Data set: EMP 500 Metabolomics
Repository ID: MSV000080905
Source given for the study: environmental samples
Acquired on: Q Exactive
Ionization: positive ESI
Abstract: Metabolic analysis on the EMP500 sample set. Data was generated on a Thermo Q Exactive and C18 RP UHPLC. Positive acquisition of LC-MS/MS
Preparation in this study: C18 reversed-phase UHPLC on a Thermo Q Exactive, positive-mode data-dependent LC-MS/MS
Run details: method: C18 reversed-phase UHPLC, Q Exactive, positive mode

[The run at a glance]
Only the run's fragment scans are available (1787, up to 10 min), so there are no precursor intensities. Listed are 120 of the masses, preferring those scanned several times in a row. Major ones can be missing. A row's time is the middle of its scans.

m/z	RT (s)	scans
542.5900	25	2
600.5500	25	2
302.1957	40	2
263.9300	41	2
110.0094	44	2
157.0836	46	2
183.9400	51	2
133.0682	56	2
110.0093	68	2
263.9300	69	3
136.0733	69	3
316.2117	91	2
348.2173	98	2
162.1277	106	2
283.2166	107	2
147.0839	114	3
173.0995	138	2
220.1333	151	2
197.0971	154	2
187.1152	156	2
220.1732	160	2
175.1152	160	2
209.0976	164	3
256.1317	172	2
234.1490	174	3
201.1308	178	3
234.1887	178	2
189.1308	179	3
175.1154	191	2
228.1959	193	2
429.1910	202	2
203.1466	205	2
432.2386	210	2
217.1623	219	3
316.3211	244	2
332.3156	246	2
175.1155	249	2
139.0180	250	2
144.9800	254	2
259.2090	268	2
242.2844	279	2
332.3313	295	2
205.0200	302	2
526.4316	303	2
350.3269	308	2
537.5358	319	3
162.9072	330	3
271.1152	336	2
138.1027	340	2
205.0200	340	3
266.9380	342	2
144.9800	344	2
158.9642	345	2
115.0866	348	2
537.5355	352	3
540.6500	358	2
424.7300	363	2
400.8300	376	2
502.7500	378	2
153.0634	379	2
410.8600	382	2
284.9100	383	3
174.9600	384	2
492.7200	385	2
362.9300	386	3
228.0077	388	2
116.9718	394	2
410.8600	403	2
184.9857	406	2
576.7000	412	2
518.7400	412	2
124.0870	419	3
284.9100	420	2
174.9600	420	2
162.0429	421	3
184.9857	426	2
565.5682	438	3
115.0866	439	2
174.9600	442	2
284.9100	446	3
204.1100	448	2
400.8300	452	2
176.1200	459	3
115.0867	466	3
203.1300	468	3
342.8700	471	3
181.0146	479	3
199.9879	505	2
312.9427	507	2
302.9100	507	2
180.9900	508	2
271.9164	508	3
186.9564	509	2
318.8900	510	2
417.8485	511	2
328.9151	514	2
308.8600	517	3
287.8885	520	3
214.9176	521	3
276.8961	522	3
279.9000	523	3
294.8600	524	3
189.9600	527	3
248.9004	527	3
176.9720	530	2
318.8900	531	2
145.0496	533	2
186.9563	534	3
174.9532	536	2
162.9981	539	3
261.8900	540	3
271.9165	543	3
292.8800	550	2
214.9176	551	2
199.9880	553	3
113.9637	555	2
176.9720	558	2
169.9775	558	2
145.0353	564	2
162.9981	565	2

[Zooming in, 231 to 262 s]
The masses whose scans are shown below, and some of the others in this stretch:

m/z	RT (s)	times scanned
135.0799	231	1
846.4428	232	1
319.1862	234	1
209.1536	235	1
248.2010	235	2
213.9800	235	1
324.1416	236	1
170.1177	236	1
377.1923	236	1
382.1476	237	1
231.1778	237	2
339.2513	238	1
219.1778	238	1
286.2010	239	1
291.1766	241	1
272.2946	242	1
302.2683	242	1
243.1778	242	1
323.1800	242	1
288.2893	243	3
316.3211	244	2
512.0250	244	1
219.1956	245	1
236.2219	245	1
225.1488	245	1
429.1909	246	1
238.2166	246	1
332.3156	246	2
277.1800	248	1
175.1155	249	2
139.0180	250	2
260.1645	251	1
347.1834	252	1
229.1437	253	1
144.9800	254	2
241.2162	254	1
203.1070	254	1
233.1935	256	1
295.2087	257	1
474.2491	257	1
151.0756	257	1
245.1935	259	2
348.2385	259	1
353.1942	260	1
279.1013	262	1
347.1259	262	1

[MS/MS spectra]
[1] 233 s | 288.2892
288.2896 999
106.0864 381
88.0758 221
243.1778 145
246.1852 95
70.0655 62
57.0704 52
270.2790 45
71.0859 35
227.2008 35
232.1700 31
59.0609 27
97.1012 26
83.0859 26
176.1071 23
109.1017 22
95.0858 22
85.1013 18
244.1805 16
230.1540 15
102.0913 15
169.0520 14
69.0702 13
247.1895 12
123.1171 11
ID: Ion formula C17H38NO2+; adduct and structure open.
Possible structures for C17H34O2 [M+NH4]+ (probability):
- Methyl hexadecanoate, CCCCCCCCCCCCCCCC(=O)OC, p=0.24
- FA 17:0, CCCCCCCCCCCCCCCCC(=O)O, p=0.11
- something else, p=0.65
Fragment ions:
- 57.0704 C4H9+
- 70.0655 C4H8N+
- 71.0859 C5H11+
- 83.0859 C6H11+
- 85.1013 C6H13+
- 88.0758 C4H10NO+
- 95.0858 C7H11+
- 97.1012 C7H13+
- 106.0864 C4H12NO2+
- 109.1017 C8H13+
- 270.2790 C17H36NO+ (loss of H2O)
- 288.2896 C17H38NO2+ precursor

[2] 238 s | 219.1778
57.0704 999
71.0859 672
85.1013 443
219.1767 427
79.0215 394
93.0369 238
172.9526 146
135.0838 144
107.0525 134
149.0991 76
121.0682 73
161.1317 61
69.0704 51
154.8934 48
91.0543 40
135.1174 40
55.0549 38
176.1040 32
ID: Likely formula C12H26OS ([M+H]+, ion C12H27OS+).
Fragment ions:
- 57.0704 C4H9+
- 69.0704 C5H9+
- 71.0859 C5H11+
- 79.0215 C2H7OS+
- 85.1013 C6H13+
- 93.0369 C3H9OS+
- 107.0525 C4H11OS+
- 121.0682 C5H13OS+ (loss of C7H14)
- 135.0838 C6H15OS+ (loss of C6H12)
- 149.0991 C7H17OS+ (loss of C5H10)
- 219.1767 C12H27OS+ precursor

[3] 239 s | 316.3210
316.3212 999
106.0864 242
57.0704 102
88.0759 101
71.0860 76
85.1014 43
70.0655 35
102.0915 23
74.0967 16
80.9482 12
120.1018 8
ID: Ion formula C19H42NO2+; adduct and structure open.
Fragment ions:
- 57.0704 C4H9+
- 71.0860 C5H11+
- 85.1014 C6H13+
- 316.3212 C19H42NO2+ precursor

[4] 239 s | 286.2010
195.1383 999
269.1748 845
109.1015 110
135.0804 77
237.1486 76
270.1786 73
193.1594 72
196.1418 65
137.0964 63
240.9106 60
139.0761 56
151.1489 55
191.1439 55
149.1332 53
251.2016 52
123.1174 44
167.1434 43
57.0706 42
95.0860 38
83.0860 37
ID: Ion formula C15H28NO4+; adduct and structure open.
Fragment ions:
- 57.0706 C4H9+
- 109.1015 C8H13+
- 123.1174 C9H15+
- 135.0804 C9H11O+
- 137.0964 C9H13O+
- 139.0761 C8H11O2+
- 149.1332 C11H17+
- 151.1489 C11H19+
- 167.1434 C11H19O+
- 191.1439 C13H19O+
- 193.1594 C13H21O+ (loss of C2H7NO3)
- 195.1383 C12H19O2+ (loss of C3H9NO2)
- 237.1486 C14H21O3+
- 269.1748 C15H25O4+ (loss of NH3)

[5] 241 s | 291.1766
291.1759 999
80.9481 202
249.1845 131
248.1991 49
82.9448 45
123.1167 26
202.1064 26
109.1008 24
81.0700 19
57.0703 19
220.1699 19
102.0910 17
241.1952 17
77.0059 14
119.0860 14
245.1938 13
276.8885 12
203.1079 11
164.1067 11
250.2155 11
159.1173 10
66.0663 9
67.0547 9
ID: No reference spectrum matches. No confident formula. Small ions: 159.1173 C12H15+, 123.1167 C9H15+, 119.0860 C9H11+, 109.1008 C8H13+, 81.0700 C6H9+, 57.0703 C4H9+.

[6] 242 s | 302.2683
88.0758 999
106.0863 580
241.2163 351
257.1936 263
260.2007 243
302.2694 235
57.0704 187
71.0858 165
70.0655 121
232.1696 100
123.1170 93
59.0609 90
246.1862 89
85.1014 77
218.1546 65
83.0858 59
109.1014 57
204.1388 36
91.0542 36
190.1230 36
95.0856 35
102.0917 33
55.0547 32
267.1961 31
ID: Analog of Lauryl diethanolamide (CCCCCCCCCCCC(=O)N(CCO)CCO); mass difference +14.0157, +CH2. (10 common, 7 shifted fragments) Ion C17H36NO3+, neutral C17H35NO3. The link is tentative.
Fragment ions:
- 55.0547 C4H7+
- 57.0704 C4H9+
- 70.0655 C4H8N+
- 71.0858 C5H11+
- 83.0858 C6H11+
- 85.1014 C6H13+
- 88.0758 C4H10NO+
- 95.0856 C7H11+
- 102.0917 C5H12NO+
- 106.0863 C4H12NO2+
- 109.1014 C8H13+
- 123.1170 C9H15+
- 241.2163 C15H29O2+ (loss of C2H7NO)
- 302.2694 C17H36NO3+ precursor

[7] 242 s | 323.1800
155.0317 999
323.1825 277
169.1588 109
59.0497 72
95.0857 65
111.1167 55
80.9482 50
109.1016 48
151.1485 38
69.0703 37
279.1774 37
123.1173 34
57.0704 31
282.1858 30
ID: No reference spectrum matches. No confident formula. Small ions: 111.1167 C8H15+, 95.0857 C7H11+, 59.0497 C3H7O+.

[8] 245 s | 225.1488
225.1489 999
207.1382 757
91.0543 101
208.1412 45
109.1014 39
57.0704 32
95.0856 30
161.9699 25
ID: Likely formula C13H20O3 ([M+H]+, ion C13H21O3+).
Fragment ions:
- 57.0704 C4H9+
- 91.0543 C7H7+
- 109.1014 C8H13+
- 207.1382 C13H19O2+ (loss of H2O)
- 225.1489 C13H21O3+ precursor

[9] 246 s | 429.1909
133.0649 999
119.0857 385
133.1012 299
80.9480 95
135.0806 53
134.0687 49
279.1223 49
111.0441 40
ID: Tentative composition C24H29O7+.
Fragment ions:
- 111.0441 C6H7O2+
- 119.0857 C9H11+
- 133.0649 C9H9O+
- 133.1012 C10H13+
- 135.0806 C9H11O+
- 279.1223 C15H19O5+

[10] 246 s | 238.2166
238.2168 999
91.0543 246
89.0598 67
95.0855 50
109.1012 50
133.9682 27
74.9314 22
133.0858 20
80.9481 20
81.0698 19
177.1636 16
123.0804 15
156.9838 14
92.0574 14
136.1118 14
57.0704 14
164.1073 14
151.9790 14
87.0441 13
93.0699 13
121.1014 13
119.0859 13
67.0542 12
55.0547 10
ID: Ion formula C15H28NO+; adduct and structure open.
Fragment ions:
- 55.0547 C4H7+
- 57.0704 C4H9+
- 67.0542 C5H7+
- 81.0698 C6H9+
- 91.0543 C7H7+
- 93.0699 C7H9+
- 95.0855 C7H11+
- 109.1012 C8H13+
- 119.0859 C9H11+
- 121.1014 C9H13+
- 123.0804 C8H11O+
- 136.1118 C9H14N+
- 177.1636 C13H21+ (loss of C2H7NO)
- 238.2168 C15H28NO+ precursor

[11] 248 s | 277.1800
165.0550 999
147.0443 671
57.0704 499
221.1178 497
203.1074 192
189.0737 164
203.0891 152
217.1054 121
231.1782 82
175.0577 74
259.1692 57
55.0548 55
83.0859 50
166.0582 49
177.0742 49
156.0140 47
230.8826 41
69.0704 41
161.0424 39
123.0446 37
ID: Ion formula C17H25O3+; adduct and structure open. Class: Cinnamic acids and derivatives.
Fragment ions:
- 55.0548 C4H7+
- 57.0704 C4H9+
- 69.0704 C5H9+
- 83.0859 C6H11+
- 147.0443 C9H7O2+
- 165.0550 C9H9O3+
- 203.1074 C13H15O2+ (loss of C4H10O)
- 221.1178 C13H17O3+ (loss of C4H8)
- 259.1692 C17H23O2+ (loss of H2O)

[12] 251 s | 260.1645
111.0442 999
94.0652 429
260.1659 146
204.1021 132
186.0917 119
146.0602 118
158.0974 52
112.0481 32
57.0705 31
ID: Likely formula C16H21NO2 ([M+H]+, ion C16H22NO2+). Class: Benzene and substituted derivatives.
Fragment ions:
- 94.0652 C6H8N+
- 111.0442 C6H7O2+
- 146.0602 C9H8NO+
- 158.0974 C11H12N+
- 186.0917 C12H12NO+ (loss of C4H10O)
- 204.1021 C12H14NO2+ (loss of C4H8)
- 260.1659 C16H22NO2+ precursor

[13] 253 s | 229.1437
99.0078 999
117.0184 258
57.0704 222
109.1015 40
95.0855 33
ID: Likely formula C12H20O4 ([M+H]+, ion C12H21O4+). Class: Fatty Acyls.
Fragment ions:
- 57.0704 C4H9+
- 99.0078 C4H3O3+
- 109.1015 C8H13+
- 117.0184 C4H5O4+

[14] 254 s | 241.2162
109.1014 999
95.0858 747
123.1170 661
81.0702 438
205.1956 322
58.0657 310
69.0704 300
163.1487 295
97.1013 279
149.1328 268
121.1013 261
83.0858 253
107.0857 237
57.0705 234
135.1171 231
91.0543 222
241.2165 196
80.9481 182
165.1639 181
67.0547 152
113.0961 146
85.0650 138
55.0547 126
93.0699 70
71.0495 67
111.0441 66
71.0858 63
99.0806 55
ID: Likely formula C15H28O2 ([M+H]+, ion C15H29O2+).
Fragment ions:
- 55.0547 C4H7+
- 57.0705 C4H9+
- 67.0547 C5H7+
- 69.0704 C5H9+
- 71.0495 C4H7O+
- 71.0858 C5H11+
- 81.0702 C6H9+
- 83.0858 C6H11+
- 85.0650 C5H9O+
- 91.0543 C7H7+
- 93.0699 C7H9+
- 95.0858 C7H11+
- 97.1013 C7H13+
- 99.0806 C6H11O+
- 107.0857 C8H11+
- 109.1014 C8H13+
- 113.0961 C7H13O+
- 121.1013 C9H13+
- 123.1170 C9H15+
- 163.1487 C12H19+
- 165.1639 C12H21+ (loss of C3H8O2)
- 205.1956 C15H25+ (loss of 2 H2O)
- 241.2165 C15H29O2+ precursor

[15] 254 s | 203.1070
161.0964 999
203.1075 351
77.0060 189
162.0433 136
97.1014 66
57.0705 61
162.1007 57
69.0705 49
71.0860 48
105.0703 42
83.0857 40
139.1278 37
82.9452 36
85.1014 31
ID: Likely formula C13H14O2 ([M+H]+, ion C13H15O2+).
Possible structures for C13H14O2 [M+H]+ (probability):
- CC(=O)c1ccc2c(c1)C=CC(C)(C)O2, p=0.44
- octadecanoyl-[ACP], C=C(C)C1Cc2cc(C(C)=O)ccc2O1, p=0.11
- (2,6-dimethyl-4-prop-2-ynylphenyl) acetate, C#CCc1cc(C)c(OC(C)=O)c(C)c1, p=0.10
- something else, p=0.35
Fragment ions:
- 57.0705 C4H9+
- 69.0705 C5H9+
- 71.0860 C5H11+
- 83.0857 C6H11+
- 105.0703 C8H9+ (loss of C5H6O2)
- 161.0964 C11H13O+ (loss of C2H2O)
- 203.1075 C13H15O2+ precursor

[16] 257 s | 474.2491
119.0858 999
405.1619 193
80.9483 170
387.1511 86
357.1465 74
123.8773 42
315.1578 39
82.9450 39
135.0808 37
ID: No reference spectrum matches. Formula candidates: C26H36NO7+ 0.21. Small ions: 119.0858 C9H11+.

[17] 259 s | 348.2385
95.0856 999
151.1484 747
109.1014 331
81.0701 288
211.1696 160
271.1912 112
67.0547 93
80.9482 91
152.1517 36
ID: Likely formula C17H30O6 ([M+NH4]+, ion C17H34NO6+).
Possible structures for C17H30O6 [M+NH4]+ (probability):
- (3,7-diacetyloxy-2,8-dimethylnonan-5-yl) acetate, CC(=O)OC(CC(OC(C)=O)C(C)C)CC(OC(C)=O)C(C)C, p=0.11
- 2,2-bis(acetyloxymethyl)nonyl acetate, CCCCCCCC(COC(C)=O)(COC(C)=O)COC(C)=O, p=0.04
- something else, p=0.85
Fragment ions:
- 67.0547 C5H7+
- 81.0701 C6H9+
- 95.0856 C7H11+
- 109.1014 C8H13+
- 151.1484 C11H19+
- 211.1696 C13H23O2+
- 271.1912 C15H27O4+ (loss of C2H7NO2)

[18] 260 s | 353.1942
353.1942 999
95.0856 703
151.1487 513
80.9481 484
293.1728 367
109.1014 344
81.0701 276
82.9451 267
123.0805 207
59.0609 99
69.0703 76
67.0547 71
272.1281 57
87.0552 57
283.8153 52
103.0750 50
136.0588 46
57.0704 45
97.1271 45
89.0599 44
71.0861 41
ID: Appears at about the same time as scan 17, and the two masses fit one molecule, C17H30O6, as [M+NH4]+ there and [M+Na]+ here. The ion is then C17H30NaO6+.
Fragment ions:
- 57.0704 C4H9+
- 67.0547 C5H7+
- 69.0703 C5H9+
- 71.0861 C5H11+
- 81.0701 C6H9+
- 89.0599 C4H9O2+
- 95.0856 C7H11+
- 103.0750 C5H11O2+
- 109.1014 C8H13+
- 123.0805 C8H11O+
- 151.1487 C11H19+
- 293.1728 C15H26NaO4+ (loss of C2H4O2)
- 353.1942 C17H30NaO6+ precursor

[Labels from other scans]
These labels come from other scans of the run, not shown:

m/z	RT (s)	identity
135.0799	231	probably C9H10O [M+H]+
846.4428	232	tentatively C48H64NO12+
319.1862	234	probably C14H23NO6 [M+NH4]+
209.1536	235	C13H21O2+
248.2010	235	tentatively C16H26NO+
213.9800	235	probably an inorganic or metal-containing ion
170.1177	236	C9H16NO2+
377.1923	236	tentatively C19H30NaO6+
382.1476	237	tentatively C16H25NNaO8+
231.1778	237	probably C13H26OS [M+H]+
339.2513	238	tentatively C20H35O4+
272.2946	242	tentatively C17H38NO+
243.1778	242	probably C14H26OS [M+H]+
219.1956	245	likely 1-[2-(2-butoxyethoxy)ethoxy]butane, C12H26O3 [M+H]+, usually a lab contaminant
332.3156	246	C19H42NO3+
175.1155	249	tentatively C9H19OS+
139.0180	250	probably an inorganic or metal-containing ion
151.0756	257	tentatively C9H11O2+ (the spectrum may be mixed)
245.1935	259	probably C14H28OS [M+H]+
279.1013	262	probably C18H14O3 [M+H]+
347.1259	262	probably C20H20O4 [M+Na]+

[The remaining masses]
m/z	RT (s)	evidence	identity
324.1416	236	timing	probably [M+Na]+ of the molecule that gives 319.1862 (C14H23NO6)
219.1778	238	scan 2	probably C12H26OS [M+H]+
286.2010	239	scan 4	C15H28NO4+
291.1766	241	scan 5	unassigned
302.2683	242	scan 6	C17H36NO3+
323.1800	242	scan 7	unassigned
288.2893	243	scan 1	C17H38NO2+
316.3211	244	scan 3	C19H42NO2+
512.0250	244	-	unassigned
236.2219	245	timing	probably [M+NH4]+ of the molecule that gives 219.1956 (likely 1-[2-(2-butoxyethoxy)ethoxy]butane), usually a lab contaminant
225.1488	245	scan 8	probably C13H20O3 [M+H]+
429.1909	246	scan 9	tentatively C24H29O7+
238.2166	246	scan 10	C15H28NO+
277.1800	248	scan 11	C17H25O3+
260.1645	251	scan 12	probably C16H21NO2 [M+H]+
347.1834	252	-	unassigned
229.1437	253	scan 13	probably C12H20O4 [M+H]+
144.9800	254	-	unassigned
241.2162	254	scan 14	probably C15H28O2 [M+H]+
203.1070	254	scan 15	probably C13H14O2 [M+H]+
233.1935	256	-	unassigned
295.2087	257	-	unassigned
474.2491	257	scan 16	unassigned
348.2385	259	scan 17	probably C17H30O6 [M+NH4]+
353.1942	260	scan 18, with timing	probably [M+Na]+ of the molecule that gives 348.2385 (C17H30O6)

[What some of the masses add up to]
- At 234 s, 2 masses probably come from one molecule, C14H23NO6: 319.1862 [M+NH4]+ and 324.1416 [M+Na]+.
- At 245 s, 2 masses probably come from one molecule, likely 1-[2-(2-butoxyethoxy)ethoxy]butane (C12H26O3), usually a lab contaminant: 219.1956 [M+H]+ and 236.2219 [M+NH4]+.
- At 259 s, 2 masses probably come from one molecule, C17H30O6: 348.2385 [M+NH4]+ and 353.1942 [M+Na]+.